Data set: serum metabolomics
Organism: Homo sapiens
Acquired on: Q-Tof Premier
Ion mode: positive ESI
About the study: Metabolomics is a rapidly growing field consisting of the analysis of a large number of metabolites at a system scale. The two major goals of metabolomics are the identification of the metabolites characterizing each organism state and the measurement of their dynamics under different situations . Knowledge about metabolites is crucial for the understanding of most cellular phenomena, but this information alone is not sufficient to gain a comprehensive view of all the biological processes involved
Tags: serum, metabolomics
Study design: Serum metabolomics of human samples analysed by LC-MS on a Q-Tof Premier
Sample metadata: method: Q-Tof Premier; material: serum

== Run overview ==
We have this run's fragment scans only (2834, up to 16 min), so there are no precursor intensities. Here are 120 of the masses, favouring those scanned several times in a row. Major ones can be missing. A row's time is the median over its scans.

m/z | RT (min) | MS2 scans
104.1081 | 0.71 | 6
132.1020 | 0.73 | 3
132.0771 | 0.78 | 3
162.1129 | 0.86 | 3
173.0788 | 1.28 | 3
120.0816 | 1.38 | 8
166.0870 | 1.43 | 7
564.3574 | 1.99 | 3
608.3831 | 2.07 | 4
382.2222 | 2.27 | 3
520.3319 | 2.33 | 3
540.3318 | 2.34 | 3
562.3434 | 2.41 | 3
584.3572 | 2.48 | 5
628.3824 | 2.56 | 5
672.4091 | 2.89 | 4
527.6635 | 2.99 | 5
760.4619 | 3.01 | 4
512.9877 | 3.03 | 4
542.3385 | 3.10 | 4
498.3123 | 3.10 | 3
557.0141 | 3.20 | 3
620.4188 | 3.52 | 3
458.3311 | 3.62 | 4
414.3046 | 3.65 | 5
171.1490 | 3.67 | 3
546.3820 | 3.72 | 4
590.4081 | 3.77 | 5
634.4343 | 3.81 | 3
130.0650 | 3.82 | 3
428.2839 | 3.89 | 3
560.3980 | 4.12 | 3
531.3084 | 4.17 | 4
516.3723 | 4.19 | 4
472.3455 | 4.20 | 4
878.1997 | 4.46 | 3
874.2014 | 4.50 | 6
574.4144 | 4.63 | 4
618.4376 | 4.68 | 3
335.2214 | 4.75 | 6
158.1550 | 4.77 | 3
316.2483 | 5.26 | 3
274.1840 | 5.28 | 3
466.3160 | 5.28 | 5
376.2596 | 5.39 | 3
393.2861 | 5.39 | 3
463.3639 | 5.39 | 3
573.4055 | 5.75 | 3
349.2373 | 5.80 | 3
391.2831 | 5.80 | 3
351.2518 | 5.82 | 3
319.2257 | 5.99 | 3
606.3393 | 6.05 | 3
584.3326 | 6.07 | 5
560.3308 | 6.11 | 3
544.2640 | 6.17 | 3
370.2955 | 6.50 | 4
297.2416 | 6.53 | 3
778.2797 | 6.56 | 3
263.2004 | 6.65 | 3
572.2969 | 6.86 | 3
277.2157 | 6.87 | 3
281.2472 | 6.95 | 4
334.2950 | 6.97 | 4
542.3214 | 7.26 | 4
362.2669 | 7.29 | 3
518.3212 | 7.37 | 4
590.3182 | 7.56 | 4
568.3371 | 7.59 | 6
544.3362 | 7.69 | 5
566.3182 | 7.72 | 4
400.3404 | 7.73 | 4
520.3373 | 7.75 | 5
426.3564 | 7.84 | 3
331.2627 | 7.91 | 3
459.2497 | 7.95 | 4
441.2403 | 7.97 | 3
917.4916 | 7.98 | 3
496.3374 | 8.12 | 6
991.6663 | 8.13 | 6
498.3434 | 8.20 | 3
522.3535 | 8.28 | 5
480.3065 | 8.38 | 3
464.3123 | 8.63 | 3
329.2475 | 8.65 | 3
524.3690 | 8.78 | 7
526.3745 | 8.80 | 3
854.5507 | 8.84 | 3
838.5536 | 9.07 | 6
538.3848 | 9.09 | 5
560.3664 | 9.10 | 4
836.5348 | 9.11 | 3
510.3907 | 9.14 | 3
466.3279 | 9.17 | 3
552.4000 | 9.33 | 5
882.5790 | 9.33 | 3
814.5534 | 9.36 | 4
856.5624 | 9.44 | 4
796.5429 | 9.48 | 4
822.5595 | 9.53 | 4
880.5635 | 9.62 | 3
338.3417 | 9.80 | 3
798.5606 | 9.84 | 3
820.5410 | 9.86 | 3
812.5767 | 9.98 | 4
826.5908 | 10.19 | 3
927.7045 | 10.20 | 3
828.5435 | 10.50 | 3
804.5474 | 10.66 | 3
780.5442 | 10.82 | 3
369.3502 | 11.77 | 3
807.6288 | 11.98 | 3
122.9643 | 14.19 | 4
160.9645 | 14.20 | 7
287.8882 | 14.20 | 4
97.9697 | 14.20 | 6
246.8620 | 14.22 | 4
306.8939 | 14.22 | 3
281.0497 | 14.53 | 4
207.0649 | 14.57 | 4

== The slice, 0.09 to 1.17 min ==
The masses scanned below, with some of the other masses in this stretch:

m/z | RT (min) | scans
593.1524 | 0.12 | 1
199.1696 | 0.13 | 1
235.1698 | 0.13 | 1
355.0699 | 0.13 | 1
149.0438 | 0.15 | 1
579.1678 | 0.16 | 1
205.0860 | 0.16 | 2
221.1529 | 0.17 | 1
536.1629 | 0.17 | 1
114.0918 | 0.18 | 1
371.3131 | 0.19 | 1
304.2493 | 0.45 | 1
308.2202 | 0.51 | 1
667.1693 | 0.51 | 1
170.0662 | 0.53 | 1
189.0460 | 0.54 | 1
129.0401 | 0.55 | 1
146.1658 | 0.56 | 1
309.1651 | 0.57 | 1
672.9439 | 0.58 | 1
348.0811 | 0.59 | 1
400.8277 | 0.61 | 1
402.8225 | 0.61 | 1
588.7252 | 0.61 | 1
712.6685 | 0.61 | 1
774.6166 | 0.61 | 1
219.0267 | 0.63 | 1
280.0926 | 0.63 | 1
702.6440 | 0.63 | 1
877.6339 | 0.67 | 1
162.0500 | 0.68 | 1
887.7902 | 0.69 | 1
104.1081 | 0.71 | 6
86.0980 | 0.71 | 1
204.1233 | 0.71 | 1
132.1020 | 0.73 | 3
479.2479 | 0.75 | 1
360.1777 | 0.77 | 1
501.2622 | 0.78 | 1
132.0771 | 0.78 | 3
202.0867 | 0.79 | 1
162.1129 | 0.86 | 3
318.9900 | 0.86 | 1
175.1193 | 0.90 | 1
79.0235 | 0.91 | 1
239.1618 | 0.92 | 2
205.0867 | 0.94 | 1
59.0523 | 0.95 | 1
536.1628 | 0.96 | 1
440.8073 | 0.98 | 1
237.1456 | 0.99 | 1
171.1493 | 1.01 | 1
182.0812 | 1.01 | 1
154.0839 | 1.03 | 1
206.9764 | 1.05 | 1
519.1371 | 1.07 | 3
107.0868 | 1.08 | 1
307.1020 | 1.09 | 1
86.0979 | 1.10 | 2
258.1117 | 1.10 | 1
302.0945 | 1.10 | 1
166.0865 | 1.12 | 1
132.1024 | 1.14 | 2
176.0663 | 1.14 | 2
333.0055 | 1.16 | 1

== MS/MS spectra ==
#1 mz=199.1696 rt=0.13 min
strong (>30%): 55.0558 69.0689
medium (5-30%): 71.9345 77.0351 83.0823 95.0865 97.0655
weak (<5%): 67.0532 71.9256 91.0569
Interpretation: The ion is C12H23O2+. Estimated probability 1.00.
Peaks:
  97.0655: C6H9O+
  95.0865: C7H11+
  69.0689: C5H9+
  55.0558: C4H7+

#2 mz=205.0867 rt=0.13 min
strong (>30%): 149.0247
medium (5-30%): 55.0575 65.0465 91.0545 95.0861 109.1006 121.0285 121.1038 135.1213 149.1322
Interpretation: [M+H-H2O]+ of C12H14O4; best candidate, uncertain: Monobutyl phthalate, CCCCOC(=O)c1ccccc1C(=O)O.

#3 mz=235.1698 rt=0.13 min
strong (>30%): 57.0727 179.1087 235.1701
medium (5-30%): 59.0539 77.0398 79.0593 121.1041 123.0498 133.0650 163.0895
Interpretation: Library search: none. No confident formula. Precursor loses C4H8 to 179.1087. Fragments with one fitting formula: 77.0398 C6H5+.

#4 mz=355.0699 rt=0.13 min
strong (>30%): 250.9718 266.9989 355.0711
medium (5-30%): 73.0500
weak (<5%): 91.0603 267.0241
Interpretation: Reads as siloxane background ion. Estimated probability 0.95.

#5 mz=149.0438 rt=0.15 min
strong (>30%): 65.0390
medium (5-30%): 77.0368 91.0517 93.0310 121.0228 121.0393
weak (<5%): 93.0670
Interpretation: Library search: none. Ranked ion formulas (unconfirmed): C5H9O5+, score 0.34. Fragments with one fitting formula: 65.0390 C5H5+.

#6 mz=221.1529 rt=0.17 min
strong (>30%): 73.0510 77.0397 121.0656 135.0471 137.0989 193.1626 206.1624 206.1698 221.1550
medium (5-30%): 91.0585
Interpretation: The ion is C14H21O2+. Much of the strong signal is not assigned to this ion.

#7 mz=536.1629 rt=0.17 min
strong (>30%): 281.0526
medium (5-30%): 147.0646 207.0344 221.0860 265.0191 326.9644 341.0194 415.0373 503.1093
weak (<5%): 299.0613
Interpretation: Reads as siloxane background ion. Estimated probability 0.95.

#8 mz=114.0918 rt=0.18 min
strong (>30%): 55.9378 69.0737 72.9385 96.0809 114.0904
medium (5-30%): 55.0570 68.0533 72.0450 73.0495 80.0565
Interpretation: Best ion formula, uncertain: C6H12NO+. The call may need more than this one scan. Much of the strong signal is not assigned to this ion.

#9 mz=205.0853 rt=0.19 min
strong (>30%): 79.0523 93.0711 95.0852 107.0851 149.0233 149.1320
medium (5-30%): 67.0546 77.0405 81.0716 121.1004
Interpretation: The ion is C12H13O3+. Estimated probability 0.95.
Peaks:
  149.0233: C8H5O3+
  121.1004: C9H13+
  107.0851: C8H11+
  93.0711: C7H9+
  81.0716: C6H9+
  67.0546: C5H7+

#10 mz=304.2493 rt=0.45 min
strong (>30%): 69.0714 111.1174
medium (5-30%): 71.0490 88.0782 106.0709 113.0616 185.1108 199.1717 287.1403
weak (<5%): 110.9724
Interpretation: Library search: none. Ranked ion formulas (unconfirmed): C16H34NO4+, score 0.30. Fragments with one fitting formula: 111.1174 C8H15+, 69.0714 C5H9+.

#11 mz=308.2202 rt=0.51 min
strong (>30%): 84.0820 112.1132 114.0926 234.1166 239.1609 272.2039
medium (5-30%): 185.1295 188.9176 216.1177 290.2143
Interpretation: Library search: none. No confident formula. Fragments with one fitting formula: 112.1132 C7H14N+, 84.0820 C5H10N+. Often a marker: 84.0820 (lysine or pipecolate immonium); isomers are possible.

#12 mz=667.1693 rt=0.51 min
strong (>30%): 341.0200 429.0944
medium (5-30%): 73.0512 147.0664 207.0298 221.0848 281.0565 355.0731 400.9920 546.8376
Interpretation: Reads as siloxane background ion. Estimated probability 0.95.

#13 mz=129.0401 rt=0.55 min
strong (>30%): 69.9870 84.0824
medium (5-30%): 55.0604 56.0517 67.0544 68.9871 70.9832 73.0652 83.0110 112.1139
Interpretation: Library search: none. No confident formula.

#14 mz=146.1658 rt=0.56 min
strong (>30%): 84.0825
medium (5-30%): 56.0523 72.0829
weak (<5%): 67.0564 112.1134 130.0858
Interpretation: Best ion formula, uncertain: C7H20N3+. This scan alone may not settle the call. Much of the strong signal is not assigned to this ion.

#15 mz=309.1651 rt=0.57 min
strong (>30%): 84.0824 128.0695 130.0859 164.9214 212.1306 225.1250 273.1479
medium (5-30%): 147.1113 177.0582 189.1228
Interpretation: [M+H]+ of C12H24N2O7; best candidate, uncertain: fructosyl-lysine, NC(CCCCNCC(=O)C(O)C(O)C(O)CO)C(=O)O. Estimated probability 0.64. Likely class: Carboxylic acids and derivatives.
Peaks:
  273.1479: C12H21N2O5+
  225.1250: C11H17N2O3+
  212.1306: C11H18NO3+
  189.1228: C8H17N2O3+
  130.0859: C6H12NO2+
  84.0824: C5H10N+
Candidates for C12H24N2O7 [M+H]+, with the chance of each:
  64% fructosyl-lysine, NC(CCCCNCC(=O)C(O)C(O)C(O)CO)C(=O)O
  36% not listed

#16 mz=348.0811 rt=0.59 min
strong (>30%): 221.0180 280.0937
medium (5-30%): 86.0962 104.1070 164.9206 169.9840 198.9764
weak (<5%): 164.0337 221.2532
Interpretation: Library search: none. No confident formula. Fragments with one fitting formula: 104.1070 C5H14NO+, 86.0962 C5H12N+. Often a marker: 104.1070 (choline); isomers are possible.

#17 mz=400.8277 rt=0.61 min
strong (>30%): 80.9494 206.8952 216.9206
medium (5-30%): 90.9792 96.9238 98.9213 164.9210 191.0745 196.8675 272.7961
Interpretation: Reads as inorganic or metal-containing ion. Estimated probability 0.80.

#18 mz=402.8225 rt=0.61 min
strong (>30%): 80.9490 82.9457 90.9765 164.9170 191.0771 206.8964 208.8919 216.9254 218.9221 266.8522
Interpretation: Reads as inorganic or metal-containing ion. Estimated probability 0.80.

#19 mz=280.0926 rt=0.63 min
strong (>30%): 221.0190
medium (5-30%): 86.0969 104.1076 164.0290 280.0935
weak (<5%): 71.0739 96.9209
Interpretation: C8H20NO6P, seen as [M+Na]+; assigned to Glycero-3-phosphocholine, C[N+](C)(C)CCOP(=O)([O-])OCC(O)CO. Estimated probability 0.96. Likely class: Glycerophospholipids.
Peaks:
  280.0935: C8H20NNaO6P+ precursor
  221.0190: C5H11NaO6P+
  104.1076: C5H14NO+ choline
  86.0969: C5H12N+
Candidates for C8H20NO6P [M+Na]+, with the chance of each:
  96% Glycero-3-phosphocholine, C[N+](C)(C)CCOP(=O)([O-])OCC(O)CO
  4% not listed

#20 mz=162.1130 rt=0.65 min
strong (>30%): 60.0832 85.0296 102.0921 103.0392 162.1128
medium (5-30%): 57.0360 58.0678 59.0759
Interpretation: The ion is C7H16NO3+. Estimated probability 0.96. Likely class: Organonitrogen compounds. This scan alone may not settle the call.
Peaks:
  162.1128: C7H16NO3+ precursor
  103.0392: C4H7O3+
  102.0921: C5H12NO+
  85.0296: C4H5O2+

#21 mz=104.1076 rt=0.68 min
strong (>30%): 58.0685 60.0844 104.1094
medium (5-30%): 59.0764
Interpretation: Best ion formula, uncertain: C5H14NO+. Possibly formed in the source. Much of the strong signal is not assigned to this ion.

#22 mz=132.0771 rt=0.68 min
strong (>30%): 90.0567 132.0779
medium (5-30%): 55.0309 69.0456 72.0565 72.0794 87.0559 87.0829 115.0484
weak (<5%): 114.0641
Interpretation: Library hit: Creatine; C4H9N3O2; [M+H]+; CN(CC(=O)O)C(=N)N. (Organic acids and derivatives > Carboxylic acids and derivatives).
Peaks:
  132.0779: C4H10N3O2+ precursor
  90.0567: C3H8NO2+
  87.0559: C3H7N2O+
  69.0456: C3H5N2+

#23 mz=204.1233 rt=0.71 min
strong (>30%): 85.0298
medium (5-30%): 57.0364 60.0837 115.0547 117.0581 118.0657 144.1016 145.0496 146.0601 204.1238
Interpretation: [M+H]+ of C9H17NO4. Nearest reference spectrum Acetylcarnitine, CC(=O)OC(CC(=O)[O-])C[N+](C)(C)C; the fit is partial, so an isomer is as likely. Compound class: Fatty Acyls.
Peaks:
  204.1238: C9H18NO4+ precursor
  145.0496: C6H9O4+
  144.1016: C7H14NO2+
  85.0298: C4H5O2+

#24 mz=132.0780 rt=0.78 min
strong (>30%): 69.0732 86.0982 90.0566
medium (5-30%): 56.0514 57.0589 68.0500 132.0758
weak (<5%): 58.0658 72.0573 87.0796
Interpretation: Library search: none. No confident formula. Fragments with one fitting formula: 90.0566 C3H8NO2+, 68.0500 C4H6N+.

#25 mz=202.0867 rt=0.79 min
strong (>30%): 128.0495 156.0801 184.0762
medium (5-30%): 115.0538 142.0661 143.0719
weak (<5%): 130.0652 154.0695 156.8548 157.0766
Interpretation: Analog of 2-hydroxy-1-phenyl-5,6,7,8-tetrahydropyrrolizin-3-one (O=C1C(=O)N2CCCC2C1c1ccccc1); mass difference -14.0157, -CH2. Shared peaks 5, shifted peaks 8. So [M+H]+ of C12H11NO2. The link is tentative.
Peaks:
  184.0762: C12H10NO+
  156.0801: C11H10N+
  142.0661: C10H8N+
  130.0652: C9H8N+
  128.0495: C9H6N+
  115.0538: C9H7+

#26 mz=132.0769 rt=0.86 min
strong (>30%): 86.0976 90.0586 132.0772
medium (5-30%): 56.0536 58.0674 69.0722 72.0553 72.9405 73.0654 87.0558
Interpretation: The ion is C4H10N3O2+. This scan alone may not settle the call. Much of the strong signal is not assigned to this ion.

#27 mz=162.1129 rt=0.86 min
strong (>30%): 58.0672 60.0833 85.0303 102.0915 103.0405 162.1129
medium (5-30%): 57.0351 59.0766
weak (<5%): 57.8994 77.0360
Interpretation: Best ion formula, uncertain: C7H16NO3+. This scan alone may not settle the call.

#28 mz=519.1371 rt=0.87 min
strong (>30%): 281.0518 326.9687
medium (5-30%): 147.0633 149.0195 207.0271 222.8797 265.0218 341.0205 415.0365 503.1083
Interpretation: Reads as siloxane background ion. Estimated probability 0.95.

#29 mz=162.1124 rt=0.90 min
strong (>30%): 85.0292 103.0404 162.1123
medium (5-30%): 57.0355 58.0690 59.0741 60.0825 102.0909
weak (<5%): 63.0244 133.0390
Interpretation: The ion is C7H16NO3+. Estimated probability 1.00. Likely class: Organonitrogen compounds.
Peaks:
  162.1123: C7H16NO3+ precursor
  103.0404: C4H7O3+
  102.0909: C5H12NO+
  85.0292: C4H5O2+
  63.0244: C5H3+

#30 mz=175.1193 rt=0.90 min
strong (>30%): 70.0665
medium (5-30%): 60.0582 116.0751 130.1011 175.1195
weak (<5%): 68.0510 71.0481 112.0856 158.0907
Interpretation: Neutral formula C6H14N4O2 ([M+H]+); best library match Arginine, SMILES NC(N)=NCCCC(N)C(=O)O. Belongs to Organic acids and derivatives / Carboxylic acids and derivatives.
Peaks:
  175.1195: C6H15N4O2+ precursor
  70.0665: C4H8N+

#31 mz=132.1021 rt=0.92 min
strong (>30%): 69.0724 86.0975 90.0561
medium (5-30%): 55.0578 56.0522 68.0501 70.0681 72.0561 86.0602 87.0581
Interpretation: Tentatively Isoleucine, CCC(C)C(N)C(=O)O or a related isomer (C6H13NO2, [M+H]+). Estimated probability 0.65. Likely class: Carboxylic acids and derivatives. This scan alone may not settle the call.
Peaks:
  90.0561: C3H8NO2+
  86.0975: C5H12N+
  86.0602: C4H8NO+
  68.0501: C4H6N+

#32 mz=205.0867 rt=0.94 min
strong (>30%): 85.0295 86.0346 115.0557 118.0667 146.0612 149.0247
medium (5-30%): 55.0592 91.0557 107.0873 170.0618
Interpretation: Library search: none. No confident formula. Precursor loses C4H8 to 149.0247. Fragments with one fitting formula: 115.0557 C9H7+, 107.0873 C8H11+, 91.0557 C7H7+, 85.0295 C4H5O2+. Often a marker: 91.0557 (benzyl or tropylium); isomers are possible.

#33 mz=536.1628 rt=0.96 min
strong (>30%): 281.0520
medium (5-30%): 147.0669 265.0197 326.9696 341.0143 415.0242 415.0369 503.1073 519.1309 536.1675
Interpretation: Reads as siloxane background ion. Estimated probability 0.95.

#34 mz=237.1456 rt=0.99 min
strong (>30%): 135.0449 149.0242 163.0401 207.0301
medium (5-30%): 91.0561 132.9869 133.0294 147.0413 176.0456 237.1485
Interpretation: Best ion formula, uncertain: C14H21O3+. The call may need more than this one scan. Much of the strong signal is not assigned to this ion.

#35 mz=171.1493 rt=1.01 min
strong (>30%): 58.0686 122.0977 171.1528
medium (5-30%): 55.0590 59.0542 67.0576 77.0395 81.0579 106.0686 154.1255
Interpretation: The ion is C9H19N2O+. This scan alone may not settle the call. Much of the strong signal is not assigned to this ion.

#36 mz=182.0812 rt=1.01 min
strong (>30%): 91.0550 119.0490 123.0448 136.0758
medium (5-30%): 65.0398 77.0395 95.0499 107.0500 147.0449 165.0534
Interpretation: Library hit: Tyrosine; C9H11NO3; [M+H]+; c1cc(CC(N)C(=O)O)ccc1O. (Carboxylic acids and derivatives).
Peaks:
  147.0449: C9H7O2+
  136.0758: C8H10NO+ tyrosine immonium
  123.0448: C7H7O2+
  119.0490: C8H7O+
  107.0500: C7H7O+ hydroxybenzyl
  95.0499: C6H7O+
  91.0550: C7H7+ benzyl/tropylium
  77.0395: C6H5+ phenyl
  65.0398: C5H5+

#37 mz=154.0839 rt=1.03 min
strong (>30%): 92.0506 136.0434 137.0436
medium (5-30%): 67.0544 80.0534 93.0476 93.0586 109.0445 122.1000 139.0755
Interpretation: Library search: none. No confident formula.

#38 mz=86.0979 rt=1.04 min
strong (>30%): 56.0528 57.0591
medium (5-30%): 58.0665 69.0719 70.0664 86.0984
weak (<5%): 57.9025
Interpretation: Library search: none. No confident formula. Fragments with one fitting formula: 70.0664 C4H8N+, 58.0665 C3H8N+.

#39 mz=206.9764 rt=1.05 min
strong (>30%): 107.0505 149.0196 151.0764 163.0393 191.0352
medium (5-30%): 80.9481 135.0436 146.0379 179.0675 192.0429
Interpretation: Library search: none. No confident formula.

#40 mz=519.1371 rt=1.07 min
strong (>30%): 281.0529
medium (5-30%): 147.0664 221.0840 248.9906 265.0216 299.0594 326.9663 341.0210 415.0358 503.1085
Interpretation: Reads as siloxane background ion. Estimated probability 0.95.

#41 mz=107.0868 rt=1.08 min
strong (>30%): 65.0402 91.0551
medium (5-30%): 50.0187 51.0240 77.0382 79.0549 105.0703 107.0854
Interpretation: The ion is C8H11+. Estimated probability 0.92.
Peaks:
  107.0854: C8H11+ precursor
  91.0551: C7H7+
  79.0549: C6H7+
  77.0382: C6H5+
  65.0402: C5H5+
  51.0240: C4H3+

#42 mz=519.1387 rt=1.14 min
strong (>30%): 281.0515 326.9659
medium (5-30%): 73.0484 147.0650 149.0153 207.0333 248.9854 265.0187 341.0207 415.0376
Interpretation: Reads as siloxane background ion. Estimated probability 0.95.

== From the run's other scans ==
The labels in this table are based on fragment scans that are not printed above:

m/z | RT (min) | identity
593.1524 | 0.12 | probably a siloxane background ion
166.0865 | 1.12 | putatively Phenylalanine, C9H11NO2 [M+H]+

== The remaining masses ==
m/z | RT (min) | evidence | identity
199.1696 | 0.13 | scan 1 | C12H23O2+
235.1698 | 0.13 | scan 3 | not assigned
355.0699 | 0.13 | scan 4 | probably a siloxane background ion
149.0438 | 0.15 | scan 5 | not assigned
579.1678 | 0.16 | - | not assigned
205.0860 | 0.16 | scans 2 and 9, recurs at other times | tentatively Monobutyl phthalate, C12H14O4 [M+H-H2O]+, usually a lab contaminant (perhaps background, or a peak's tail)
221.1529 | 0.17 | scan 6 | probably C14H21O2+ (the spectrum may be mixed)
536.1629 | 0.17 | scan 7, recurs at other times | probably a siloxane background ion (perhaps background, or a peak's tail)
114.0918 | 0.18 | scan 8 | tentatively C6H12NO+ (the spectrum may be mixed)
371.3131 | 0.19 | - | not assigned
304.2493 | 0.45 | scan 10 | not assigned
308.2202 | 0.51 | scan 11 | not assigned
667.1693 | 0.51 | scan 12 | probably a siloxane background ion
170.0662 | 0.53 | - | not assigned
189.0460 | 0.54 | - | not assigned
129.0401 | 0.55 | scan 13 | not assigned
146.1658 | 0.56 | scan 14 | tentatively C7H20N3+ (the spectrum may be mixed)
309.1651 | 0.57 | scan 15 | tentatively fructosyl-lysine, C12H24N2O7 [M+H]+
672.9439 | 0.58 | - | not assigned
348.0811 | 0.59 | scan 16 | not assigned
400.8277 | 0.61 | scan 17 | probably an inorganic or metal-containing ion
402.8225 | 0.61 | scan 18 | probably an inorganic or metal-containing ion
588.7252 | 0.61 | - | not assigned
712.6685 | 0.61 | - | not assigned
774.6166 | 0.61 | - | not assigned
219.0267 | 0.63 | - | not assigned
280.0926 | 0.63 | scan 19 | Glycero-3-phosphocholine, C8H20NO6P [M+Na]+
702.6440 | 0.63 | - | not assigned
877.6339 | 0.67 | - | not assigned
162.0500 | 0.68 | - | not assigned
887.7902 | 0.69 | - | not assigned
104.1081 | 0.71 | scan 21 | tentatively C5H14NO+ (the spectrum may be mixed)
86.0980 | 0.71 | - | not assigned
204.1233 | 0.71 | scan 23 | tentatively Acetylcarnitine or an isomer, C9H17NO4 [M+H]+
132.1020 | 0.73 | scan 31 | tentatively Isoleucine or an isomer, C6H13NO2 [M+H]+
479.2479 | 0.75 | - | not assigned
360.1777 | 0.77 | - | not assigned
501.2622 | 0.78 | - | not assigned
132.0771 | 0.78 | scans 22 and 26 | putatively Creatine, C4H9N3O2 [M+H]+
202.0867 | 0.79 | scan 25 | probably C12H11NO2 [M+H]+
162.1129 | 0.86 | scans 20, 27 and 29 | probably C7H16NO3+
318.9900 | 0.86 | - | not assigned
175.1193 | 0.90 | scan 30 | putatively Arginine, C6H14N4O2 [M+H]+
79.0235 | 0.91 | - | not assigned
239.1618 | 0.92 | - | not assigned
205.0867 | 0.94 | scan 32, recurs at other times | not assigned (perhaps background, or a peak's tail)
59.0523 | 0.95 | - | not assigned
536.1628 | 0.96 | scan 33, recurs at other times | probably a siloxane background ion (perhaps background, or a peak's tail)
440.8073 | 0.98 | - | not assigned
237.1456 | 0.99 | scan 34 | tentatively C14H21O3+ (the spectrum may be mixed)
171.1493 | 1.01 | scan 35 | probably C9H19N2O+ (the spectrum may be mixed)
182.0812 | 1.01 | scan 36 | putatively Tyrosine, C9H11NO3 [M+H]+
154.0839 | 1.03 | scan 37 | not assigned
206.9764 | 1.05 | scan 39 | not assigned
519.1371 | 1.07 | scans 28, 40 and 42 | probably a siloxane background ion
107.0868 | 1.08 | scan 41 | C8H11+
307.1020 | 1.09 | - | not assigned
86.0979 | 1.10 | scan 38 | not assigned
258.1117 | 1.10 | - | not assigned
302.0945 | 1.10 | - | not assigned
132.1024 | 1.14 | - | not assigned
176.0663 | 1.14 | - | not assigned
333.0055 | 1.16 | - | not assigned